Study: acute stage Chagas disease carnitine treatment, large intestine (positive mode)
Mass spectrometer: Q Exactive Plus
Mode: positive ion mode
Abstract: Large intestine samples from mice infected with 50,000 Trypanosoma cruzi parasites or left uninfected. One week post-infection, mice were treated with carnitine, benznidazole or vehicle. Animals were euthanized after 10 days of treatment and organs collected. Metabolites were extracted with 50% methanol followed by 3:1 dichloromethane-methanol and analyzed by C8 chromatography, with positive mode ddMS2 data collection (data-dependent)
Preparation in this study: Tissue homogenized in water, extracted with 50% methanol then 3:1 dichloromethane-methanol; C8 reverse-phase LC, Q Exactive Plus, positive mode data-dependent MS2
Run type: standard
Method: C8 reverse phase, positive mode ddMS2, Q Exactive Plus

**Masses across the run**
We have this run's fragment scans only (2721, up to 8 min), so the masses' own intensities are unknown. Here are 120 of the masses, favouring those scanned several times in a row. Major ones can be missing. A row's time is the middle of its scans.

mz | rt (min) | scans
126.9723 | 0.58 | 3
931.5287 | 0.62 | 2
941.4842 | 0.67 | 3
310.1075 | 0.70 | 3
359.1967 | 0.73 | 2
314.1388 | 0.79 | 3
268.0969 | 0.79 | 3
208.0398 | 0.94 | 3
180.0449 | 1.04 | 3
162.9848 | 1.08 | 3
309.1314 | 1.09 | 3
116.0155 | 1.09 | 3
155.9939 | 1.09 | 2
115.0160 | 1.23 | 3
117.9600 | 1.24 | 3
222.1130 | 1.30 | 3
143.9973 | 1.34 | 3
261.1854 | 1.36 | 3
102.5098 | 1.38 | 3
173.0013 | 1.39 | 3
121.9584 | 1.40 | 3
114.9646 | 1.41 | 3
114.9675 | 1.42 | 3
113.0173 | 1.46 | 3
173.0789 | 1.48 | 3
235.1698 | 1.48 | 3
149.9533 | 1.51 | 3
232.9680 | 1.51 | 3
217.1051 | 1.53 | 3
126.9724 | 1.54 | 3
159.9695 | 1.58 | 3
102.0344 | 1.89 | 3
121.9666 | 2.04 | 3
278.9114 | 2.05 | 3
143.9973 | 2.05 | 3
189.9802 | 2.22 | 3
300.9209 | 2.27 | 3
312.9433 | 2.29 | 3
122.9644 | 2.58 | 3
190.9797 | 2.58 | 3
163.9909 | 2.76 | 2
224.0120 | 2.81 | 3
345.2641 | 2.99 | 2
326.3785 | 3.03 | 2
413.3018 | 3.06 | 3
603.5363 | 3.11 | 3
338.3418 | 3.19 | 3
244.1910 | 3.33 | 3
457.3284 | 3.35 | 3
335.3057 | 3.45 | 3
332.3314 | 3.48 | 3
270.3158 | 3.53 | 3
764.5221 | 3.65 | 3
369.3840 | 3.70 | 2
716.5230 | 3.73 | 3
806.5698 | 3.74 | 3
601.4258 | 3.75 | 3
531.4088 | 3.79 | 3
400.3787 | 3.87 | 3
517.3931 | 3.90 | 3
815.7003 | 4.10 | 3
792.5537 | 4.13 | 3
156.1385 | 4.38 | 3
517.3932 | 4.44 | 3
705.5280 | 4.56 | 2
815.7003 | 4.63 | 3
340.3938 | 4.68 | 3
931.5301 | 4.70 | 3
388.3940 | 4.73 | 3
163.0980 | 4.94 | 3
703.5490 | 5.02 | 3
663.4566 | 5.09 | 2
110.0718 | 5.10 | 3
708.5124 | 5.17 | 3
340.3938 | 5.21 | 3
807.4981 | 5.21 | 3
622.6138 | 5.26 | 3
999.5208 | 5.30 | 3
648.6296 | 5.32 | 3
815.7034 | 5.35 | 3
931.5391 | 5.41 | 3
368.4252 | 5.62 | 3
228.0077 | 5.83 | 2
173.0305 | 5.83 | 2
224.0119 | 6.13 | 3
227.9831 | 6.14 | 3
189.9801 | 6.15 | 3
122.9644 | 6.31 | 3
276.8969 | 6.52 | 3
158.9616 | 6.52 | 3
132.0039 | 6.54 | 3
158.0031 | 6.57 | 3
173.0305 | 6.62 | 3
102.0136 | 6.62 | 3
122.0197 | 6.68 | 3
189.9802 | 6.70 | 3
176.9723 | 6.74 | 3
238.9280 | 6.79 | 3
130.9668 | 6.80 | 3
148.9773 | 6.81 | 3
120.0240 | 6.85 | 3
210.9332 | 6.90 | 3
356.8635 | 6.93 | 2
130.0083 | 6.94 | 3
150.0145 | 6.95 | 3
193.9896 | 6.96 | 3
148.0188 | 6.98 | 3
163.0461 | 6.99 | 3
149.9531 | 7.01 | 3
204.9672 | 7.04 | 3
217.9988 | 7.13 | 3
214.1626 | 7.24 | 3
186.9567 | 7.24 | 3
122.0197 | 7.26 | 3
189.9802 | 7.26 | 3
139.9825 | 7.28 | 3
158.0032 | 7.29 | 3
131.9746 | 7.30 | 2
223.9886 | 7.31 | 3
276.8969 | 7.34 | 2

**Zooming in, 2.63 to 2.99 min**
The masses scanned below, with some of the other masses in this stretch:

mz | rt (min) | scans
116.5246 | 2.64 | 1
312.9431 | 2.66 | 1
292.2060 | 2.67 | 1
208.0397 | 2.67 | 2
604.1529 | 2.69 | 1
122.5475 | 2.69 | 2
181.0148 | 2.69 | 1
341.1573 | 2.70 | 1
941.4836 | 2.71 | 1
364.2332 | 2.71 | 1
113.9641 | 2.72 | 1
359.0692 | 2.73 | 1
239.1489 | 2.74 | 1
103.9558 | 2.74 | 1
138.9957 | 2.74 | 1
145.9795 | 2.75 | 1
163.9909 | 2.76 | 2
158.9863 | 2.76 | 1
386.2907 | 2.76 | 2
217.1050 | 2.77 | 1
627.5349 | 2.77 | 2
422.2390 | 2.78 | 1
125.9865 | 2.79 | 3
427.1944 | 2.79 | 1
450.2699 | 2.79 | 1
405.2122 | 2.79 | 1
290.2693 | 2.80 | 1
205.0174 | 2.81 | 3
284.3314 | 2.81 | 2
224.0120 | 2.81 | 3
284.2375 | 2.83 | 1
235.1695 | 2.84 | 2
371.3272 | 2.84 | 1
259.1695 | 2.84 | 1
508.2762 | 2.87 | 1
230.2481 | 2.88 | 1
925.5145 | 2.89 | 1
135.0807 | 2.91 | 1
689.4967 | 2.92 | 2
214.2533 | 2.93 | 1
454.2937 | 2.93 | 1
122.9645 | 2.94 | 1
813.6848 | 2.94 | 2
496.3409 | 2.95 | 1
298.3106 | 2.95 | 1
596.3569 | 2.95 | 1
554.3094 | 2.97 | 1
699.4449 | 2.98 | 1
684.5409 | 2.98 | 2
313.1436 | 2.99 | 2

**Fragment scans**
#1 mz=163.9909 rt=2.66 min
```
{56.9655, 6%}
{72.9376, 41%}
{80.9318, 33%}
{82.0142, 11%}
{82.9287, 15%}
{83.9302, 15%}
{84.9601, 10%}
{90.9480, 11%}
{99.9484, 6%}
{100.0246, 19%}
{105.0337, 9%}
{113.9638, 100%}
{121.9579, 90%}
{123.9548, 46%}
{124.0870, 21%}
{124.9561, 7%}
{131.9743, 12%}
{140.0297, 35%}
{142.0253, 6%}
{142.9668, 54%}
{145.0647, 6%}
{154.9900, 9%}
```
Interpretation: Probably not a sample metabolite as such: iron adduct ion, FeC5H6N3+. A better scan would help confirm this.

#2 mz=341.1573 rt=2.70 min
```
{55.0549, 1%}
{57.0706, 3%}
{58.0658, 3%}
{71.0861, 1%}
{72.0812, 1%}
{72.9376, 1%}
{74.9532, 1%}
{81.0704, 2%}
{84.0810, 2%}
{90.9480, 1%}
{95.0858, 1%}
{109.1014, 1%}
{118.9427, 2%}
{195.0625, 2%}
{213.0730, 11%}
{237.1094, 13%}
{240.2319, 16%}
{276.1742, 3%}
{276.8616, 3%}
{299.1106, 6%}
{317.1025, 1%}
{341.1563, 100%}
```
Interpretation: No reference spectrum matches. No formula scored well. Mass differences fit C3H6 to 299.1106. Low-mass fragments fit 109.1014 C8H13+, 95.0858 C7H11+, 84.0810 C5H10N+, 81.0704 C6H9+, 72.0812 C4H10N+, 71.0861 C5H11+, 58.0658 C3H8N+, 57.0706 C4H9+, 55.0549 C4H7+.

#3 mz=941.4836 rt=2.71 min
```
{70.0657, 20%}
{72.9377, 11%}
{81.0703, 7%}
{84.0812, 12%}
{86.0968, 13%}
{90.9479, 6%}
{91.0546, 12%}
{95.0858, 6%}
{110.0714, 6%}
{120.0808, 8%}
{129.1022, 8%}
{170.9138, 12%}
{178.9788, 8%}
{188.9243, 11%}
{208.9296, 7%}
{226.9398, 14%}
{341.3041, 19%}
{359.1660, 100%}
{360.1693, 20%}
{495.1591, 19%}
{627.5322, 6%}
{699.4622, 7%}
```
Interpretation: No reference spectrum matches. No formula scored well. Low-mass fragments fit 120.0808 C8H10N+, 110.0714 C5H8N3+, 95.0858 C7H11+, 91.0546 C7H7+, 86.0968 C5H12N+, 84.0812 C5H10N+, 81.0703 C6H9+, 70.0657 C4H8N+. Commonly read as 70.0657 (proline immonium), though other structures fit.

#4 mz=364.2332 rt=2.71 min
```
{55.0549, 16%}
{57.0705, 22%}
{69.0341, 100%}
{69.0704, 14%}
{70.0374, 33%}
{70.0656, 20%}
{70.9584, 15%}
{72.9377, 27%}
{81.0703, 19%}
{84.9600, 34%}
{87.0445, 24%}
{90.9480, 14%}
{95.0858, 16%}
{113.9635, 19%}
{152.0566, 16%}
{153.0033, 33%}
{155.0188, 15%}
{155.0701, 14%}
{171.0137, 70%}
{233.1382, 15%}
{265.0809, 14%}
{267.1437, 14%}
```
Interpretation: Best ion formula, uncertain: C17H34NO7+.
Peak assignments:
- 55.0549 C4H7+
- 57.0705 C4H9+
- 69.0341 C4H5O+
- 69.0704 C5H9+
- 81.0703 C6H9+
- 87.0445 C4H7O2+
- 95.0858 C7H11+
- 152.0566 C4H10NO5+
- 155.0701 C8H11O3+
- 233.1382 C11H21O5+
- 267.1437 C11H23O7+ (loss of C6H11N)

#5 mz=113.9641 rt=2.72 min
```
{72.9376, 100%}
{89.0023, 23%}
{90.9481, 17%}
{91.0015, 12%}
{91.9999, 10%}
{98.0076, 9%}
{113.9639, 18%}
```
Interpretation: Likely inorganic or metal-containing ion. A better scan would help confirm this.

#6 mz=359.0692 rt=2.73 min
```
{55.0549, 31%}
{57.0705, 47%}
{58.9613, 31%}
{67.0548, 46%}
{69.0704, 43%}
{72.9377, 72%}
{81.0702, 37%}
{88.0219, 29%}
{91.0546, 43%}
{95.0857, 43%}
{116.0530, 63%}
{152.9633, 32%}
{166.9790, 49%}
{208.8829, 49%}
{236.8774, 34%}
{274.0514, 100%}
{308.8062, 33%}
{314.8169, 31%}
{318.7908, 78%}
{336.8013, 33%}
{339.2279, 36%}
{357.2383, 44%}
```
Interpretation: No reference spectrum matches. No formula scored well. Low-mass fragments fit 95.0857 C7H11+, 91.0546 C7H7+, 81.0702 C6H9+, 69.0704 C5H9+, 67.0548 C5H7+, 57.0705 C4H9+, 55.0549 C4H7+. Commonly read as 91.0546 (benzyl or tropylium), though other structures fit.

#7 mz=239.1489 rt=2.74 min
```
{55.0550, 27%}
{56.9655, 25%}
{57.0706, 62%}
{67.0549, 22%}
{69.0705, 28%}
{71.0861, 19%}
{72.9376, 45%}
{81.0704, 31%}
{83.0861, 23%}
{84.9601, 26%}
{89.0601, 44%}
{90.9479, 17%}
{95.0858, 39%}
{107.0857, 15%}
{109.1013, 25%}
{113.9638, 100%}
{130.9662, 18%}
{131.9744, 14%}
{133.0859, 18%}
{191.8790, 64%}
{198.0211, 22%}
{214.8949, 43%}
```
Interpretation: Best ion formula, uncertain: C10H23O6+. This spectrum alone may not be enough to confirm it. Much of the strong signal is not assigned to this ion.

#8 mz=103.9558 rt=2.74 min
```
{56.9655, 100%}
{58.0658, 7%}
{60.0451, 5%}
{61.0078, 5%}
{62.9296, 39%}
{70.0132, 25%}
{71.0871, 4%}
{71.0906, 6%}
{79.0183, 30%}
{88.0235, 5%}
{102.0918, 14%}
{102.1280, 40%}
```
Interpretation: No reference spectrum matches. No formula scored well.

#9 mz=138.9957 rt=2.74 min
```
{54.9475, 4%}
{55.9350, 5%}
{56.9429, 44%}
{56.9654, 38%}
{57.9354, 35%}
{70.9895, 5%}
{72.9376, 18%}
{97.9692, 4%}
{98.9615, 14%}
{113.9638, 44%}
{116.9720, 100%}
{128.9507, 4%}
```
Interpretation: Likely inorganic or metal-containing ion.

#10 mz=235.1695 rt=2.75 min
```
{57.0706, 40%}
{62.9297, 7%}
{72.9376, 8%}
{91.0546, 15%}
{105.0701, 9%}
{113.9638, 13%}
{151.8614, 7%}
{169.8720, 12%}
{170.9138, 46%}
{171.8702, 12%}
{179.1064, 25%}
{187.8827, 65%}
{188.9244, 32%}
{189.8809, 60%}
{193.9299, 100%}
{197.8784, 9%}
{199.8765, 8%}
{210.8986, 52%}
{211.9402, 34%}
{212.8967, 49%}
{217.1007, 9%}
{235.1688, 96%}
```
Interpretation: C15H23O2+; most likely C15H22O2 as [M+H]+. No structure assigned. Much of the strong signal is not assigned to this ion.

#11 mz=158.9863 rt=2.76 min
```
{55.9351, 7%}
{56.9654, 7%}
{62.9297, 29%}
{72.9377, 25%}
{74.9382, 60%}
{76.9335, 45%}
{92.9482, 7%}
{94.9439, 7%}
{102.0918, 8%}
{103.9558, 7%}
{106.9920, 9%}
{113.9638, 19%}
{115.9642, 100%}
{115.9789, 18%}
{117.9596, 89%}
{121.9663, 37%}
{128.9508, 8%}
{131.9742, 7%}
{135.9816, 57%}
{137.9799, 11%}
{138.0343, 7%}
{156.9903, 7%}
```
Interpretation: Likely inorganic or metal-containing ion.

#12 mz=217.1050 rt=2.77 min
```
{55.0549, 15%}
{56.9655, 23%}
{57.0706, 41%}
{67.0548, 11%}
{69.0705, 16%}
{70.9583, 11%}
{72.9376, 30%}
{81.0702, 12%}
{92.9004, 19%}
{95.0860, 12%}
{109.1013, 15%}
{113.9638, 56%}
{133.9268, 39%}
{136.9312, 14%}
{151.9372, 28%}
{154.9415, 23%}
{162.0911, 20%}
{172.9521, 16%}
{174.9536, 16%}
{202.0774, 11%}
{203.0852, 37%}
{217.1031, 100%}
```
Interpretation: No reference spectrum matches. No formula scored well. Low-mass fragments fit 81.0702 C6H9+, 67.0548 C5H7+, 57.0706 C4H9+, 55.0549 C4H7+.

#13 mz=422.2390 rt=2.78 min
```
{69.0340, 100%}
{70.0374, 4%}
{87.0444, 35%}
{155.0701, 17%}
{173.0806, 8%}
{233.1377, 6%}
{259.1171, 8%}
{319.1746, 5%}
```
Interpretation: Best ion formula, uncertain: C19H36NO9+. Another ion of the same compound would help confirm this.
Peak assignments:
- 69.0340 C4H5O+
- 87.0444 C4H7O2+
- 155.0701 C8H11O3+
- 173.0806 C8H13O4+
- 259.1171 C12H19O6+
- 319.1746 C15H27O7+

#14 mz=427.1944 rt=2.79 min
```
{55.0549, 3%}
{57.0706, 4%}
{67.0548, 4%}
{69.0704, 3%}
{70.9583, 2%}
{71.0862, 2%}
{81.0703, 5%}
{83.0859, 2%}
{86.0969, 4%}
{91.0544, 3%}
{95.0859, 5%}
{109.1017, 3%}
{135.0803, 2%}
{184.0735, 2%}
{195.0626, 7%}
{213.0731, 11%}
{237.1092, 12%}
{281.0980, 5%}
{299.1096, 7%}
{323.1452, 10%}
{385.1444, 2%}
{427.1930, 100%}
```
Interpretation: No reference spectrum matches. No formula scored well. Low-mass fragments fit 109.1017 C8H13+, 95.0859 C7H11+, 91.0544 C7H7+, 86.0969 C5H12N+, 83.0859 C6H11+, 81.0703 C6H9+, 71.0862 C5H11+, 69.0704 C5H9+, 67.0548 C5H7+, 57.0706 C4H9+, 55.0549 C4H7+. Commonly read as 91.0544 (benzyl or tropylium), though other structures fit.

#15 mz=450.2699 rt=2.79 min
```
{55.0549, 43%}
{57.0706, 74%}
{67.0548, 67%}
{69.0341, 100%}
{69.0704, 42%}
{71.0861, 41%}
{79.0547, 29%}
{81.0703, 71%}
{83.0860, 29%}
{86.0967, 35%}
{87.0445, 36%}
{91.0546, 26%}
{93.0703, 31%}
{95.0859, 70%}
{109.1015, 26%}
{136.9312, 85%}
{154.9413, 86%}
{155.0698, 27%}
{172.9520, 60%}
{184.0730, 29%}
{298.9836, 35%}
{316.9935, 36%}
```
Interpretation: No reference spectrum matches. No formula scored well. Low-mass fragments fit 109.1015 C8H13+, 95.0859 C7H11+, 93.0703 C7H9+, 91.0546 C7H7+, 87.0445 C4H7O2+, 86.0967 C5H12N+, 83.0860 C6H11+, 81.0703 C6H9+, 79.0547 C6H7+, 71.0861 C5H11+, 69.0704 C5H9+, 69.0341 C4H5O+, 67.0548 C5H7+, 57.0706 C4H9+, 55.0549 C4H7+. Commonly read as 91.0546 (benzyl or tropylium), though other structures fit.

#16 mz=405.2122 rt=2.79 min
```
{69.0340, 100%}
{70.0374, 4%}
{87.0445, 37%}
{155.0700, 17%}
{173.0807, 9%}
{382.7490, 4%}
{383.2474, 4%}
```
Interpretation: C19H33O9+; most likely C19H32O9 as [M+H]+. No structure assigned. Class: Carboxylic acids and derivatives.
Chance of each structure for C19H32O9 [M+H]+:
- CC(O)CC(=O)OC(C)CC(=O)OC(C)CC(=O)OC(C)CC(=O)OC(C)C (in silico), p=0.20
- not listed, p=0.80
Peak assignments:
- 69.0340 C4H5O+
- 87.0445 C4H7O2+
- 155.0700 C8H11O3+
- 173.0807 C8H13O4+

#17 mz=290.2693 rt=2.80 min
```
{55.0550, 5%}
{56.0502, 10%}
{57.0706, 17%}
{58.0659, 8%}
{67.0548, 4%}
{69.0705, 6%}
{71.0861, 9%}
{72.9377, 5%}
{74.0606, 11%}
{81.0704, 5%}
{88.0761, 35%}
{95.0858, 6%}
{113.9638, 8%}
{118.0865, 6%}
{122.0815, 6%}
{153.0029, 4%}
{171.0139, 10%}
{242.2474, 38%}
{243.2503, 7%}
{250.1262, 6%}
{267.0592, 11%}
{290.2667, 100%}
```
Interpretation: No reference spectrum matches. Formula candidates: C16H36NO3+ 0.88. Under C16H36NO3+: fragments: 242.2474 C15H32NO+, 122.0815 C4H12NO3+, 118.0865 C5H12NO2+, 95.0858 C7H11+, 88.0761 C4H10NO+, 81.0704 C6H9+, 74.0606 C3H8NO+, 71.0861 C5H11+, 69.0705 C5H9+, 67.0548 C5H7+, 58.0659 C3H8N+, 57.0706 C4H9+, 56.0502 C3H6N+, 55.0550 C4H7+.

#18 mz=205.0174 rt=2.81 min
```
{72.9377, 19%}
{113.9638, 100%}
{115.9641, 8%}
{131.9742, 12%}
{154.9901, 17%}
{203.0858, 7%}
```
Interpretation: Likely inorganic or metal-containing ion.

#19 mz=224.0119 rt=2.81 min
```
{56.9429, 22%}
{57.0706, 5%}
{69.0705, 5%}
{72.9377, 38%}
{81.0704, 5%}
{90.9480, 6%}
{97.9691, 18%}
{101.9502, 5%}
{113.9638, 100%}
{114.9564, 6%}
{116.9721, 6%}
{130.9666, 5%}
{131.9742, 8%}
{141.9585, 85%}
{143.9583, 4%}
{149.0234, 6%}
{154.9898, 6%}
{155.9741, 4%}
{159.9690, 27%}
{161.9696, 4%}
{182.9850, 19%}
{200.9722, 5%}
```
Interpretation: Likely inorganic or metal-containing ion.

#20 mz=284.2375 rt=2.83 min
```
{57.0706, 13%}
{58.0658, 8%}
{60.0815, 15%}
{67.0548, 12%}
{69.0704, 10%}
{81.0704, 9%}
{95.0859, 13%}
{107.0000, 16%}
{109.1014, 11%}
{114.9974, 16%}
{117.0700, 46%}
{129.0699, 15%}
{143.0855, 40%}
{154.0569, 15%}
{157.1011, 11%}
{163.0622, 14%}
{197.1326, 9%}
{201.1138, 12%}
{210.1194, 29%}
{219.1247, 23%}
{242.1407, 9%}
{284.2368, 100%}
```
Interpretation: Best ion formula, uncertain: C20H30N+.
Peak assignments:
- 57.0706 C4H9+
- 58.0658 C3H8N+
- 60.0815 C3H10N+
- 67.0548 C5H7+
- 69.0704 C5H9+
- 81.0704 C6H9+
- 95.0859 C7H11+
- 109.1014 C8H13+
- 117.0700 C9H9+
- 129.0699 C10H9+
- 143.0855 C11H11+
- 157.1011 C12H13+
- 197.1326 C15H17+ (loss of C5H13N)
- 284.2368 C20H30N+ (precursor)

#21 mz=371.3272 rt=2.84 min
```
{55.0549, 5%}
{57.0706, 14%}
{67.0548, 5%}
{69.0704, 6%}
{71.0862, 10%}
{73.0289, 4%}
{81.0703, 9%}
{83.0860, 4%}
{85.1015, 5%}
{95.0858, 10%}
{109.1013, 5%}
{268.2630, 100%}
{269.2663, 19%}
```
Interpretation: [M]+ of C21H43N2O3. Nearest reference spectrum Myristamidopropyl betaine, CCCCCCCCCCCCCC(=O)NCCC[N+](C)(C)CC(=O)O; the fit is partial, so an isomer is as likely. Chain isomers are possible.
Peak assignments:
- 55.0549 C4H7+
- 57.0706 C4H9+
- 67.0548 C5H7+
- 69.0704 C5H9+
- 71.0862 C5H11+
- 81.0703 C6H9+
- 83.0860 C6H11+
- 85.1015 C6H13+
- 95.0858 C7H11+
- 109.1013 C8H13+
- 268.2630 C17H34NO+

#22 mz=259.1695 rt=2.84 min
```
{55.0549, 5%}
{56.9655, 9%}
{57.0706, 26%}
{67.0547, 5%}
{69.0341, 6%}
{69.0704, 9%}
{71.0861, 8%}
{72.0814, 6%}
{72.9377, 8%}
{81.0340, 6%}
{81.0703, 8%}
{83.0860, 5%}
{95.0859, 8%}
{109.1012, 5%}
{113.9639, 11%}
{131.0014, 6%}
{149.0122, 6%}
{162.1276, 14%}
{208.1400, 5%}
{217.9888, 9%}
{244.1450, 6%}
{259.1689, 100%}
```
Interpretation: Best ion formula, uncertain: C17H23O2+.
Peak assignments:
- 55.0549 C4H7+
- 57.0706 C4H9+
- 67.0547 C5H7+
- 69.0341 C4H5O+
- 69.0704 C5H9+
- 71.0861 C5H11+
- 81.0340 C5H5O+
- 81.0703 C6H9+
- 83.0860 C6H11+
- 95.0859 C7H11+
- 109.1012 C8H13+
- 259.1689 C17H23O2+ (precursor)

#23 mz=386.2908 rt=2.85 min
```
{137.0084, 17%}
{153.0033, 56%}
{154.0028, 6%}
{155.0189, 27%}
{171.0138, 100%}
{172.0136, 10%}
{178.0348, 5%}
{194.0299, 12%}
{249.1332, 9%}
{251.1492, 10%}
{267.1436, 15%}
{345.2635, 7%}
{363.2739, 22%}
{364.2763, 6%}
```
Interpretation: Ion formula C21H40NO5+; adduct and structure open. A better scan would help confirm this. Much of the strong signal is not assigned to this ion.

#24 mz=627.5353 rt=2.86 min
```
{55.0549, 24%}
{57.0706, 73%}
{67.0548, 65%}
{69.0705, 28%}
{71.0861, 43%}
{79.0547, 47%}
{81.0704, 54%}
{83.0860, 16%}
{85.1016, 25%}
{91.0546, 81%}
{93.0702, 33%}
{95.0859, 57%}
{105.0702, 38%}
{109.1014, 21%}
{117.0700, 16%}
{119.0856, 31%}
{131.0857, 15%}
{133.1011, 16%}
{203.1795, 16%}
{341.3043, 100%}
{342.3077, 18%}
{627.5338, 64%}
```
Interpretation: Best ion formula, uncertain: C41H71O4+.
Peak assignments:
- 55.0549 C4H7+
- 57.0706 C4H9+
- 67.0548 C5H7+
- 69.0705 C5H9+
- 71.0861 C5H11+
- 79.0547 C6H7+
- 81.0704 C6H9+
- 83.0860 C6H11+
- 85.1016 C6H13+
- 91.0546 C7H7+
- 93.0702 C7H9+
- 95.0859 C7H11+
- 105.0702 C8H9+
- 109.1014 C8H13+
- 117.0700 C9H9+
- 119.0856 C9H11+
- 131.0857 C10H11+
- 133.1011 C10H13+
- 203.1795 C15H23+
- 341.3043 C21H41O3+
- 627.5338 C41H71O4+ (precursor)

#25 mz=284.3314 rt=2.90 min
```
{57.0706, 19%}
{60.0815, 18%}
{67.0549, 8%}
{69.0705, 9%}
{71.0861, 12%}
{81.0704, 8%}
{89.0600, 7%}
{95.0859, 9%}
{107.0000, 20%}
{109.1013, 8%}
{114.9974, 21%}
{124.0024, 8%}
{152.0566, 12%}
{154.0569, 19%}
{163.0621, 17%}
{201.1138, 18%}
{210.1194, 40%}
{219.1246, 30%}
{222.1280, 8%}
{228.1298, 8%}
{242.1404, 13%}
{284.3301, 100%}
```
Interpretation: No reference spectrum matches. No formula scored well. Low-mass fragments fit 81.0704 C6H9+, 71.0861 C5H11+, 69.0705 C5H9+, 67.0549 C5H7+, 60.0815 C3H10N+, 57.0706 C4H9+.

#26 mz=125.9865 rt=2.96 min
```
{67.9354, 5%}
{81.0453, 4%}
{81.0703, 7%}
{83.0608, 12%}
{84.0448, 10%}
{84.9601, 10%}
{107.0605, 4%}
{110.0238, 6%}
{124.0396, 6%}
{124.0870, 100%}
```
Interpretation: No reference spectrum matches. No formula scored well.

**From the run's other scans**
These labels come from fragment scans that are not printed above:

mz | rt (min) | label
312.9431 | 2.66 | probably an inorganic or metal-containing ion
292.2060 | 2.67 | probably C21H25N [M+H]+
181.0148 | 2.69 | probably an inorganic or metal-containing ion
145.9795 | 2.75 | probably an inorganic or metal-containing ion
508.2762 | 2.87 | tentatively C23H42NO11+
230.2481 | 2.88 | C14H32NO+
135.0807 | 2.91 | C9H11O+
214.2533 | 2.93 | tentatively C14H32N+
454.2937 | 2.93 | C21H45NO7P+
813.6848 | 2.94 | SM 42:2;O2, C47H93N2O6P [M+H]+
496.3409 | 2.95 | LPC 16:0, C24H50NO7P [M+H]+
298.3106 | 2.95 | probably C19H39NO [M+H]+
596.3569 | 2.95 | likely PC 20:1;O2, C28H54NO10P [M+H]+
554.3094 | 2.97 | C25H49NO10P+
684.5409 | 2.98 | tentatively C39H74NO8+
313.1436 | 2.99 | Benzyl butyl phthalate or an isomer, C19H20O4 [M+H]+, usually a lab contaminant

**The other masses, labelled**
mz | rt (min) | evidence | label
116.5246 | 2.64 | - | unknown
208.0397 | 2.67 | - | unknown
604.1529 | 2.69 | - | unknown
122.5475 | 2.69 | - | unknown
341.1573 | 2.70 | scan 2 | unknown
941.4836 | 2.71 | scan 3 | unknown
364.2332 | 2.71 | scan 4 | tentatively C17H34NO7+
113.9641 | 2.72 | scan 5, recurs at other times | probably an inorganic or metal-containing ion (perhaps background, or a peak's tail)
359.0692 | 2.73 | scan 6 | unknown
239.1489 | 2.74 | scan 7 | tentatively C10H23O6+ (the spectrum may be mixed)
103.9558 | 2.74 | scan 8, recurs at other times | unknown (perhaps background, or a peak's tail)
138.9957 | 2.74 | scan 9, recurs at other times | probably an inorganic or metal-containing ion (perhaps background, or a peak's tail)
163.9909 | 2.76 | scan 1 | probably an iron adduct ion
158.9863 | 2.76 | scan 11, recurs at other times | probably an inorganic or metal-containing ion (perhaps background, or a peak's tail)
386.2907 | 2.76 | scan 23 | probably C21H40NO5+ (the spectrum may be mixed)
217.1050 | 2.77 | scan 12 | unknown
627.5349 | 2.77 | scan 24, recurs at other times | tentatively C41H71O4+ (perhaps background, or a peak's tail)
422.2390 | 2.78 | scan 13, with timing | probably [M+NH4]+ of the molecule that gives 405.2122 (C19H32O9)
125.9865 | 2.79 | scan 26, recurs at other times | unknown (perhaps background, or a peak's tail)
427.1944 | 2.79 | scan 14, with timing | probably [M+Na]+ of the molecule that gives 405.2122 (C19H32O9)
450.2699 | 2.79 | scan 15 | unknown
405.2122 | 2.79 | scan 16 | probably C19H32O9 [M+H]+
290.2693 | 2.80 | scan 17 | unknown
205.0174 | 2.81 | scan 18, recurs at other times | probably an inorganic or metal-containing ion (perhaps background, or a peak's tail)
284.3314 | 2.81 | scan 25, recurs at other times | unknown (perhaps background, or a peak's tail)
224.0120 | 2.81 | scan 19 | probably an inorganic or metal-containing ion
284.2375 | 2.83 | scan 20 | tentatively C20H30N+
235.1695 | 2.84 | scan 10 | probably C15H22O2 [M+H]+ (the spectrum may be mixed)
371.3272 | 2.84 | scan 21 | tentatively Myristamidopropyl betaine or an isomer, C21H43N2O3 [M]+, usually a lab contaminant
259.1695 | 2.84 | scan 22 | tentatively C17H23O2+
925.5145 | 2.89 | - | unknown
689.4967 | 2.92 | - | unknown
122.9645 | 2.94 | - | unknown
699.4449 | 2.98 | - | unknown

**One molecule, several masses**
- At 2.79 min, 3 masses probably come from one molecule, C19H32O9: 405.2122 [M+H]+, 427.1944 [M+Na]+ and 422.2390 [M+NH4]+.